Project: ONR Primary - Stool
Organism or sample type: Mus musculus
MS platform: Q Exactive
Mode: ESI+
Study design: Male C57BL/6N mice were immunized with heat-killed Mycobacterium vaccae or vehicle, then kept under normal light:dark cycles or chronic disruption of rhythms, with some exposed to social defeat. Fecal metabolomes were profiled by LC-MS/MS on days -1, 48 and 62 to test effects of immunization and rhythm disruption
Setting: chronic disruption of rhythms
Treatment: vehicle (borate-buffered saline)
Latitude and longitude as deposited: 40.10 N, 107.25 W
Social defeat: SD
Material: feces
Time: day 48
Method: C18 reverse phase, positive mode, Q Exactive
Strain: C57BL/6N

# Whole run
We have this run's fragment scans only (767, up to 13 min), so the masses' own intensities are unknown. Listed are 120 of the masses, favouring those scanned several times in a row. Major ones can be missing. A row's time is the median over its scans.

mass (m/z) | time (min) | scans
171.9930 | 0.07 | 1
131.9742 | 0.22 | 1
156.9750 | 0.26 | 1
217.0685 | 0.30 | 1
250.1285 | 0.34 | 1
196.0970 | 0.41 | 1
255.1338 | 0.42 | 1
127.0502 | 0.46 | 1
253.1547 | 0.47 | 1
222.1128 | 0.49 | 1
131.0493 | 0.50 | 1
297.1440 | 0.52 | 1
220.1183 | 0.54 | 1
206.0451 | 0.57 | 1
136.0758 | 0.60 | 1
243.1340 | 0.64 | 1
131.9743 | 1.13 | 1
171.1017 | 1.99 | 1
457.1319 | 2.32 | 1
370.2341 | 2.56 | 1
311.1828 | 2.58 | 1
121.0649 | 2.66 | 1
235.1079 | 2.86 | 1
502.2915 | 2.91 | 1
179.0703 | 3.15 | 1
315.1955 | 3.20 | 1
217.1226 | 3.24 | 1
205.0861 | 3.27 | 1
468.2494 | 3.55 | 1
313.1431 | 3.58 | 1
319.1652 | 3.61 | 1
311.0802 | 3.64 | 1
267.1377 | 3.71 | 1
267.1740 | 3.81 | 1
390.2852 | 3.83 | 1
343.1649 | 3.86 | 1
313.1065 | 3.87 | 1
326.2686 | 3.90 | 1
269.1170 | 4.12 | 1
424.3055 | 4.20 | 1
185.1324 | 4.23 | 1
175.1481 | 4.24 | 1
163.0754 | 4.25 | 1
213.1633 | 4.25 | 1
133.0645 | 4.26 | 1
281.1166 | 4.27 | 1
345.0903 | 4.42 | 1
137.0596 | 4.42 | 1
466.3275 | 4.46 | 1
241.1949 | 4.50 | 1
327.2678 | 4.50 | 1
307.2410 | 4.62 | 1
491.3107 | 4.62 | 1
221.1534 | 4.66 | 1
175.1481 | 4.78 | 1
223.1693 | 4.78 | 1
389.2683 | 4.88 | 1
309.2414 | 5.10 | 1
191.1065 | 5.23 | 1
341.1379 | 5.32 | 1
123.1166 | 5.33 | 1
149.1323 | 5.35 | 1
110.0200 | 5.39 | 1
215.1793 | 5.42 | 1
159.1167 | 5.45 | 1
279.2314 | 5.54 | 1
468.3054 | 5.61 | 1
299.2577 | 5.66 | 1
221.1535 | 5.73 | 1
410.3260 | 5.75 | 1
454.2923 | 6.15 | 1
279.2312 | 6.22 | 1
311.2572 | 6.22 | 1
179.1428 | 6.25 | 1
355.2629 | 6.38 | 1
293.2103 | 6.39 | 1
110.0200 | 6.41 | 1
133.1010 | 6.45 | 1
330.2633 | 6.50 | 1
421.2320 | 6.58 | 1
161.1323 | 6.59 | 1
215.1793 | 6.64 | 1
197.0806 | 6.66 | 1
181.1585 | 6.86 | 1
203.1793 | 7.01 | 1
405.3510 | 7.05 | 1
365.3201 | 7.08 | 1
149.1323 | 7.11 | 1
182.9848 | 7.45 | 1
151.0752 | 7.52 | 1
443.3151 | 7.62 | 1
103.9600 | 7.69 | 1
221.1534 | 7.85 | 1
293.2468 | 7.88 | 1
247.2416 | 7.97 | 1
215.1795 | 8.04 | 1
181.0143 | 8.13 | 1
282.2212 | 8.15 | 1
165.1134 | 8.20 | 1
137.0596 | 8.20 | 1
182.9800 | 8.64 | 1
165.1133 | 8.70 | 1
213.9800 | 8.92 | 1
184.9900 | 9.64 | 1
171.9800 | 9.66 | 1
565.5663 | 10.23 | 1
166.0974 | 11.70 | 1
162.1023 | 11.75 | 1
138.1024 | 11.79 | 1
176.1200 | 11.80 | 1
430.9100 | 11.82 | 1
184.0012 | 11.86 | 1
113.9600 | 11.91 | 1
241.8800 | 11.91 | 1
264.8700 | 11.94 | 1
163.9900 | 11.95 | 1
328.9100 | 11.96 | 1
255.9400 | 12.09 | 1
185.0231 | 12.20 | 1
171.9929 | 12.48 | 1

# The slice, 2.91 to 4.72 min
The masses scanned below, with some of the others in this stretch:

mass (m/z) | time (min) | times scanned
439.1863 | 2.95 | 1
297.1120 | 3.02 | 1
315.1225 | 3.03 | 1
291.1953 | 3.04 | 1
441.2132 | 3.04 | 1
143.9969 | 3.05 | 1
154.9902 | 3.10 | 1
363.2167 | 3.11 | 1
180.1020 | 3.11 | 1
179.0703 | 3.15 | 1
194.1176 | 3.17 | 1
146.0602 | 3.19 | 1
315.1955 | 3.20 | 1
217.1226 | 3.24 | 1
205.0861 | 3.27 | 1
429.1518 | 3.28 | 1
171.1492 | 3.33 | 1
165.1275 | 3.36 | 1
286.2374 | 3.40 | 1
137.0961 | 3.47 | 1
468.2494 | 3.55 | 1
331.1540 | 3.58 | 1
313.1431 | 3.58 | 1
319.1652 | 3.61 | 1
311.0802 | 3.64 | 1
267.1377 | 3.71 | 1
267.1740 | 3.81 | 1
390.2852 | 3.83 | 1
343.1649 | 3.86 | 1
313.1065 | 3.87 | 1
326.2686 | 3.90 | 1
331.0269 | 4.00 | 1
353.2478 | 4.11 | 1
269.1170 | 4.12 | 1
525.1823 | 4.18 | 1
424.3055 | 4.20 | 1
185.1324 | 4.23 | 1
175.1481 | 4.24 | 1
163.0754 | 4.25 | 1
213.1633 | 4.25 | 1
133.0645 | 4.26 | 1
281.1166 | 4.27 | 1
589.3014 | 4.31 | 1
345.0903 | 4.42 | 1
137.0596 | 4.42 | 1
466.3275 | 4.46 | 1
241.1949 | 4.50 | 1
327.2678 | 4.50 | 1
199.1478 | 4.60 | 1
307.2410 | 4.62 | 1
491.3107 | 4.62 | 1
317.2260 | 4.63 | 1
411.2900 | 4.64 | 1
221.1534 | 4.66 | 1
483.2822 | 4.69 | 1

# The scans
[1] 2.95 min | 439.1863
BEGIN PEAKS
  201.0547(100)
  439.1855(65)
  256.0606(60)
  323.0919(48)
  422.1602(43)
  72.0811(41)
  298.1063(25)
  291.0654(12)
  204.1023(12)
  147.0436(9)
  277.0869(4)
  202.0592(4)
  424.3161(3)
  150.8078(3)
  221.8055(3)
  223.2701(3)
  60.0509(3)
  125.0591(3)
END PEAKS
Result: Ion C24H27N2O6+, likely [M+H]+ of C24H26N2O6; structure open.
Peak assignments: 72.0811 = C4H10N+ | 147.0436 = C9H7O2+ | 201.0547 = C12H9O3+ | 204.1023 = C12H14NO2+ | 256.0606 = C14H10NO4+ loss of C10H17NO2 | 277.0869 = C18H13O3+ loss of C6H14N2O3 | 291.0654 = C18H11O4+ loss of C6H16N2O2 | 298.1063 = C17H16NO4+ loss of C7H11NO2 | 323.0919 = C19H15O5+ loss of C5H12N2O | 422.1602 = C24H24NO6+ loss of NH3 | 439.1855 = C24H27N2O6+ precursor

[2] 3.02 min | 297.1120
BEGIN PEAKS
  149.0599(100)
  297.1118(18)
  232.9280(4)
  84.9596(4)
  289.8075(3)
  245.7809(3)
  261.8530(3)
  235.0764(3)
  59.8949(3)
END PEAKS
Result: Ion formula probably C18H17O4+.
Peak assignments: 149.0599 = C9H9O2+ loss of C9H8O2 | 297.1118 = C18H17O4+ precursor

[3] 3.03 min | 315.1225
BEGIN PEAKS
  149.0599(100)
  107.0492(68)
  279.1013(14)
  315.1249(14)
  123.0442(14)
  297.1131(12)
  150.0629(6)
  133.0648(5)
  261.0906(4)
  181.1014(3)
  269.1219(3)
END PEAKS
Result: Ion C18H19O5+, likely [M+H]+ of C18H18O5; structure open.
Peak assignments: 107.0492 = C7H7O+ | 123.0442 = C7H7O2+ loss of C11H12O3 | 133.0648 = C9H9O+ loss of C9H10O4 | 149.0599 = C9H9O2+ loss of C9H10O3 | 279.1013 = C18H15O3+ loss of 2 H2O | 297.1131 = C18H17O4+ loss of H2O | 315.1249 = C18H19O5+ precursor
Structure candidates for C18H18O5 [M+H]+, most likely first: 4-Hydroxyenterolactone, O=C1OCC(Cc2cccc(O)c2)C1Cc1ccc(O)c(O)c1 (23%) | 4'-Hydroxyenterolactone, O=C1OCC(Cc2ccc(O)c(O)c2)C1Cc1cccc(O)c1 (20%) | 5-Hydroxyenterolactone, O=C1OCC(Cc2cccc(O)c2)C1Cc1cc(O)cc(O)c1 (6%) | 2'-Hydroxyenterolactone, O=C1OCC(Cc2cccc(O)c2O)C1Cc1cccc(O)c1 (5%) | other (46%)

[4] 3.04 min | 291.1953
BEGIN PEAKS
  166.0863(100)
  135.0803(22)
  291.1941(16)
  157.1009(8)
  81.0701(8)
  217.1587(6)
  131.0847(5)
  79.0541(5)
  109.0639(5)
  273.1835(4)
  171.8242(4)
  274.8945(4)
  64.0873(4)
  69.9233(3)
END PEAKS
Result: Ion formula probably C18H27O3+. Some main peaks are unassigned, so the spectrum may be mixed.

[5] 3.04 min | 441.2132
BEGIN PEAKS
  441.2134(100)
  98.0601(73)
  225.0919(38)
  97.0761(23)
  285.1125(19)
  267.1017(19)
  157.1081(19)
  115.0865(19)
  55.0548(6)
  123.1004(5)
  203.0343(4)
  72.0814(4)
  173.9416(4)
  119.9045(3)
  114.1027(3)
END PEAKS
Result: Ion C23H29N4O5+, likely [M+H]+ of C23H28N4O5; structure open.
Peak assignments: 55.0548 = C4H7+ | 72.0814 = C4H10N+ | 97.0761 = C5H9N2+ | 98.0601 = C5H8NO+ | 114.1027 = C5H12N3+ | 115.0865 = C5H11N2O+ | 157.1081 = C6H13N4O+ | 225.0919 = C15H13O2+ | 267.1017 = C17H15O3+ loss of C6H14N4O2 | 285.1125 = C17H17O4+ loss of C6H12N4O | 441.2134 = C23H29N4O5+ precursor
Structure candidates for C23H28N4O5 [M+H]+, most likely first: N=C(N)NCCCCNC(=O)C1c2cc(CCC(=O)O)ccc2OC1c1ccc(O)cc1 (in silico) (13%) | N=C(N)NCCCCNC(=O)C1C(c2ccc(O)cc2)C(C(=O)O)C1c1ccc(O)cc1 (in silico) (3%) | other (84%)

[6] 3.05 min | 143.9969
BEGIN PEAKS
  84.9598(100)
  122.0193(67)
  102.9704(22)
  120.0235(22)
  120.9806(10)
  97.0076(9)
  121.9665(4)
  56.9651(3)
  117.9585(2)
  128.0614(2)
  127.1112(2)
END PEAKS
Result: Reads as inorganic or metal-containing ion. This scan alone may not settle the call.

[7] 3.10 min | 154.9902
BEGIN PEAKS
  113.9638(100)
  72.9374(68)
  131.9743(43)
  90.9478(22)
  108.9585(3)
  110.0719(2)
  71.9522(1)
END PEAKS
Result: Reads as inorganic or metal-containing ion.

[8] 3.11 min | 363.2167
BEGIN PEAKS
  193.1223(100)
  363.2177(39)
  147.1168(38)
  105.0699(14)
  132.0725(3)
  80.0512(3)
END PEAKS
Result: Ion C21H31O5+, likely [M+H]+ of C21H30O5; structure open.
Peak assignments: 105.0699 = C8H9+ | 147.1168 = C11H15+ | 193.1223 = C12H17O2+ loss of C9H14O3 | 363.2177 = C21H31O5+ precursor

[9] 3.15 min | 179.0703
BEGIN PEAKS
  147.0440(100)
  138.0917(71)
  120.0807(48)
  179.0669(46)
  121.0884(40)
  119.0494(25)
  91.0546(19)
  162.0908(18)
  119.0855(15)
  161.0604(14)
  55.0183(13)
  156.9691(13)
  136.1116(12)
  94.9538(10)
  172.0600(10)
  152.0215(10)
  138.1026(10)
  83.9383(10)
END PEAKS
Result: Precursor loses H2O to 161.0604, CH4O to 147.0440, C2H4O2 to 119.0494. By mass alone: 119.0855 C9H11+, 91.0546 C7H7+, 55.0183 C3H3O+. Commonly read as 91.0546 (benzyl or tropylium), though other structures fit.

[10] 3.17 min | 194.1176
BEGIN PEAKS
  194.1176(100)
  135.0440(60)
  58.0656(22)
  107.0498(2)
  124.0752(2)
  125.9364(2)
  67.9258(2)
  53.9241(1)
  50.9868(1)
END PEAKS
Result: Tentatively (4-carboxyphenyl)methyl-trimethylazanium, C[N+](C)(C)Cc1ccc(C(=O)O)cc1 (C11H16NO2, [M]+).
Peak assignments: 58.0656 = C3H8N+ loss of C8H8O2 | 135.0440 = C8H7O2+ loss of C3H9N | 194.1176 = C11H16NO2+ precursor
Structure candidates for C11H16NO2 [M]+, most likely first: (4-carboxyphenyl)methyl-trimethylazanium, C[N+](C)(C)Cc1ccc(C(=O)O)cc1 (58%) | (3-carboxyphenyl)methyl-trimethylazanium, C[N+](C)(C)Cc1cccc(C(=O)O)c1 (6%) | other (36%)

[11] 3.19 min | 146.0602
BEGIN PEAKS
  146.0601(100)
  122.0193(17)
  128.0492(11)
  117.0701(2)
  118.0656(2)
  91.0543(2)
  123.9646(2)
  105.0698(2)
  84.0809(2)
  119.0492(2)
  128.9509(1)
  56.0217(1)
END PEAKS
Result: The ion is C9H8NO+.

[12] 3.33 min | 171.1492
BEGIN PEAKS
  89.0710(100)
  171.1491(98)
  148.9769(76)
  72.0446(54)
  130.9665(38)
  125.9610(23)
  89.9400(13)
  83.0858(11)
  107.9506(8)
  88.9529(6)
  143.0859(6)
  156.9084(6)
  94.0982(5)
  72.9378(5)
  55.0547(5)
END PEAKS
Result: [M+H]+ of C9H18N2O; a weak lead is 3-Cyclohexyl-1,1-dimethylurea, CN(C)C(=O)NC1CCCCC1 or something close to it.
Peak assignments: 55.0547 = C4H7+ loss of C5H12N2O | 72.0446 = C3H6NO+ loss of C6H13N | 83.0858 = C6H11+ loss of C3H8N2O | 89.0710 = C3H9N2O+ loss of C6H10 | 171.1491 = C9H19N2O+ precursor
Structure candidates for C9H18N2O [M+H]+, most likely first: 3-Cyclohexyl-1,1-dimethylurea, CN(C)C(=O)NC1CCCCC1 (47%) | other (53%)

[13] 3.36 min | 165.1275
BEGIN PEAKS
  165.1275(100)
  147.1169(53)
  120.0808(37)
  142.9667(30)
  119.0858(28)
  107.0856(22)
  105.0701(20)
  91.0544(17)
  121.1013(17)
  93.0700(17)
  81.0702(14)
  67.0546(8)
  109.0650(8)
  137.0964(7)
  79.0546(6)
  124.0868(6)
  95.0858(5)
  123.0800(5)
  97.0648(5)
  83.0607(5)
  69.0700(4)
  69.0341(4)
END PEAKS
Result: Precursor loses H2O to 147.1169, C2H4 to 137.0964, C2H6O to 119.0858, C4H8 to 109.0650. By mass alone: 147.1169 C11H15+, 137.0964 C9H13O+, 124.0868 C6H10N3+, 121.1013 C9H13+, 120.0808 C8H10N+, 119.0858 C9H11+, 109.0650 C7H9O+, 107.0856 C8H11+, 105.0701 C8H9+, 97.0648 C6H9O+, 95.0858 C7H11+, 93.0700 C7H9+, 91.0544 C7H7+, 81.0702 C6H9+, 79.0546 C6H7+, 69.0700 C5H9+, 69.0341 C4H5O+, 67.0546 C5H7+. Commonly read as 120.0808 (phenylalanine immonium), 91.0544 (benzyl or tropylium), though other structures fit.

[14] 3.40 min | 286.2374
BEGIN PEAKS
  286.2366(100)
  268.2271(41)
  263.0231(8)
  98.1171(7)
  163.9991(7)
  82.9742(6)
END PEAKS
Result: The ion is C16H32NO3+.
Peak assignments: 268.2271 = C16H30NO2+ loss of H2O | 286.2366 = C16H32NO3+ precursor

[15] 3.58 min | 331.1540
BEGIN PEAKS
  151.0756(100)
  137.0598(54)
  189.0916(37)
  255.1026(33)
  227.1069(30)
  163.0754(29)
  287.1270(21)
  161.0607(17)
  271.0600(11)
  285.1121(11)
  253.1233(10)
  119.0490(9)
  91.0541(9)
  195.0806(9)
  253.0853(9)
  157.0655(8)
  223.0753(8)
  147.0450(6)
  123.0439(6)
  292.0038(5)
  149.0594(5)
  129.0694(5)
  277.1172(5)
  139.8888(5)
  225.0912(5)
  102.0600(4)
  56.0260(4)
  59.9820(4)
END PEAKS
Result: Ion C19H23O5+, likely [M+H]+ of C19H22O5; structure open.
Peak assignments: 91.0541 = C7H7+ | 119.0490 = C8H7O+ | 123.0439 = C7H7O2+ | 129.0694 = C10H9+ | 137.0598 = C8H9O2+ loss of C11H14O3 | 147.0450 = C9H7O2+ loss of C10H16O3 | 149.0594 = C9H9O2+ loss of C10H14O3 | 151.0756 = C9H11O2+ loss of C10H12O3 | 157.0655 = C11H9O+ loss of C8H14O4 | 161.0607 = C10H9O2+ loss of C9H14O3 | 163.0754 = C10H11O2+ loss of C9H12O3 | 189.0916 = C12H13O2+ loss of C7H10O3 | 195.0806 = C14H11O+ loss of C5H12O4 | 225.0912 = C15H13O2+ loss of C4H10O3 | 227.1069 = C15H15O2+ loss of C4H8O3 | 253.0853 = C16H13O3+ | 253.1233 = C17H17O2+ loss of C2H6O3 | 255.1026 = C16H15O3+ loss of C3H8O2 | 285.1121 = C17H17O4+ loss of C2H6O | 287.1270 = C17H19O4+ loss of C2H4O

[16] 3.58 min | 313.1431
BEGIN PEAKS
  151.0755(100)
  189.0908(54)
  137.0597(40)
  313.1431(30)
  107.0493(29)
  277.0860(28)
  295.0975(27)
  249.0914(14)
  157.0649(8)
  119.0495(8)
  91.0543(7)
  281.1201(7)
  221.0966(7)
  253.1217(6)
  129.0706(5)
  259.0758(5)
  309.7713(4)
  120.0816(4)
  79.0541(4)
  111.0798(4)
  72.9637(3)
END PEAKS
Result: The ion is C19H21O4+.
Peak assignments: 91.0543 = C7H7+ | 107.0493 = C7H7O+ | 119.0495 = C8H7O+ loss of C11H14O3 | 129.0706 = C10H9+ loss of C9H12O4 | 137.0597 = C8H9O2+ loss of C11H12O2 | 151.0755 = C9H11O2+ loss of C10H10O2 | 157.0649 = C11H9O+ loss of C8H12O3 | 189.0908 = C12H13O2+ loss of C7H8O2 | 221.0966 = C16H13O+ loss of C3H8O3 | 249.0914 = C17H13O2+ | 253.1217 = C17H17O2+ loss of C2H4O2 | 313.1431 = C19H21O4+ precursor

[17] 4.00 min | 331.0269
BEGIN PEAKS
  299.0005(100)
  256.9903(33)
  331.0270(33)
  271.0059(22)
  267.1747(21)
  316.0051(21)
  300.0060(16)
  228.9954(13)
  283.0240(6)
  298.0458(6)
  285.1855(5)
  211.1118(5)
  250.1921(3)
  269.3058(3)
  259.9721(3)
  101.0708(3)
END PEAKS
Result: Formula only (level 4): C16H10O6S, [M+H]+.
Peak assignments: 316.0051 = C15H8O6S+• | 331.0270 = C16H11O6S+ precursor

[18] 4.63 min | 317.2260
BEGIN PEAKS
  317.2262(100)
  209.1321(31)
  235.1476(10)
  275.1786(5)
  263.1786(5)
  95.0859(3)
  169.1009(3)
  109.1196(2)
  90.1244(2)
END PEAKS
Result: Ion formula probably C24H29+.
Peak assignments: 95.0859 = C7H11+ | 169.1009 = C13H13+ loss of C11H16 | 209.1321 = C16H17+ loss of C8H12 | 235.1476 = C18H19+ loss of C6H10 | 263.1786 = C20H23+ loss of C4H6 | 275.1786 = C21H23+ loss of C3H6 | 317.2262 = C24H29+ precursor

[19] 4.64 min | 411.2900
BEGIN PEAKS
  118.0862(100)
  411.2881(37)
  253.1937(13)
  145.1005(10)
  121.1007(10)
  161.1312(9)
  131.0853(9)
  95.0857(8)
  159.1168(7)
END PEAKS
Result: The ion is C27H39O3+. This scan alone may not settle the call. Some main peaks are unassigned, so the spectrum may be mixed.

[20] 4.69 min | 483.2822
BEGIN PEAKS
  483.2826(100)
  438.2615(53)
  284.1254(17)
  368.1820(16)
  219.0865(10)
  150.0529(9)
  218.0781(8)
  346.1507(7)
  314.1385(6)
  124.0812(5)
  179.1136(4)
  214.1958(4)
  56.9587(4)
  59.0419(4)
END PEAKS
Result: Ion C26H40N2NaO5+, likely [M+Na]+ of C26H40N2O5; structure open. Another ion of the same compound would help confirm this.
Peak assignments: 150.0529 = C6H9NNaO2+ | 218.0781 = C10H13NNaO3+ | 219.0865 = C10H14NNaO3+• | 284.1254 = C15H19NNaO3+ loss of C11H21NO2 | 314.1385 = C18H20NO4+ | 368.1820 = C20H27NNaO4+ loss of C6H13NO | 438.2615 = C25H37NNaO4+ loss of CH3NO | 483.2826 = C26H40N2NaO5+ precursor

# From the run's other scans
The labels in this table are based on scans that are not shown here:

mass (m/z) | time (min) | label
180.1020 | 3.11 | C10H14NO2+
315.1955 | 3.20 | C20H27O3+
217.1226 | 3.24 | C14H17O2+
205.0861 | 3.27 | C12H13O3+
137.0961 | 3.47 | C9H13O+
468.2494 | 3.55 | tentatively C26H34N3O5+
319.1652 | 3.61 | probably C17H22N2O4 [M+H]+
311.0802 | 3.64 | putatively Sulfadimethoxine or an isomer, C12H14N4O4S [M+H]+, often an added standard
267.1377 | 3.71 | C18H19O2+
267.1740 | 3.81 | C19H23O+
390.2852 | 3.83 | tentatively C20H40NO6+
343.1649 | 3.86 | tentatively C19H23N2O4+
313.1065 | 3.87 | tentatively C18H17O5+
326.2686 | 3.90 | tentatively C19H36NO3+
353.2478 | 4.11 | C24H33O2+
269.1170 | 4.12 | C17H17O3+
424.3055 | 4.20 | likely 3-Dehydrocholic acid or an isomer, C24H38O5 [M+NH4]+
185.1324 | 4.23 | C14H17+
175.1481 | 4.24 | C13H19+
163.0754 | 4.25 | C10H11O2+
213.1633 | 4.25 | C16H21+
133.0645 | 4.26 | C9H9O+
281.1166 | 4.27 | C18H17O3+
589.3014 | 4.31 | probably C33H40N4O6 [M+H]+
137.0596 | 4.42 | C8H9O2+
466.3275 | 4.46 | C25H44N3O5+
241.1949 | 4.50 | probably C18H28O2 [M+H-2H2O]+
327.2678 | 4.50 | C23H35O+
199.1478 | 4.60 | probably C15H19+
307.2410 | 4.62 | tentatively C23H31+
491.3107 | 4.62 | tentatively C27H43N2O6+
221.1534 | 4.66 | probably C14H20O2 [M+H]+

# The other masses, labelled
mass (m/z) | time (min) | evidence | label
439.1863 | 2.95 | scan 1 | probably C24H26N2O6 [M+H]+
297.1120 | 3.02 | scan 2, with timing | probably [M+H-H2O]+ of the molecule that gives 315.1225 (C18H18O5)
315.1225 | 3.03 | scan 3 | probably C18H18O5 [M+H]+
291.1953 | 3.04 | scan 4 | tentatively C18H27O3+ (the spectrum may be mixed)
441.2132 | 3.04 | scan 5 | probably C23H28N4O5 [M+H]+
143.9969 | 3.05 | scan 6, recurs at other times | probably an inorganic or metal-containing ion (perhaps background, or a peak's tail)
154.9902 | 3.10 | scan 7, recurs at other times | probably an inorganic or metal-containing ion (perhaps background, or a peak's tail)
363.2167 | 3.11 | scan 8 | probably C21H30O5 [M+H]+
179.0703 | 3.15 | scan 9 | not assigned
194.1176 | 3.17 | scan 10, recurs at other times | tentatively (4-carboxyphenyl)methyl-trimethylazanium, C11H16NO2 [M]+, usually a lab contaminant (perhaps background, or a peak's tail)
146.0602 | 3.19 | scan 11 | probably C9H8NO+
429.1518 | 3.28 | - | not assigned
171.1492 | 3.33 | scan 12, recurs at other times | tentatively 3-Cyclohexyl-1,1-dimethylurea or an isomer, C9H18N2O [M+H]+ (perhaps background, or a peak's tail)
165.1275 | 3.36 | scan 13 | not assigned
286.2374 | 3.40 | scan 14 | C16H32NO3+
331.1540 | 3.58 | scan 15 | probably C19H22O5 [M+H]+
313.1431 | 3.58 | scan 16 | C19H21O4+
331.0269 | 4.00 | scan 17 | probably C16H10O6S [M+H]+
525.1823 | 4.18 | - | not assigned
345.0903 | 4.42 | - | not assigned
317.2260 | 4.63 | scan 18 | tentatively C24H29+
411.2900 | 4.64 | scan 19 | probably C27H39O3+ (the spectrum may be mixed)
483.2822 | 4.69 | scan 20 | probably C26H40N2O5 [M+Na]+

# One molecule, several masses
- At 3.03 min, 2 masses probably come from one molecule, C18H18O5: 315.1225 [M+H]+ and 297.1120 [M+H-H2O]+.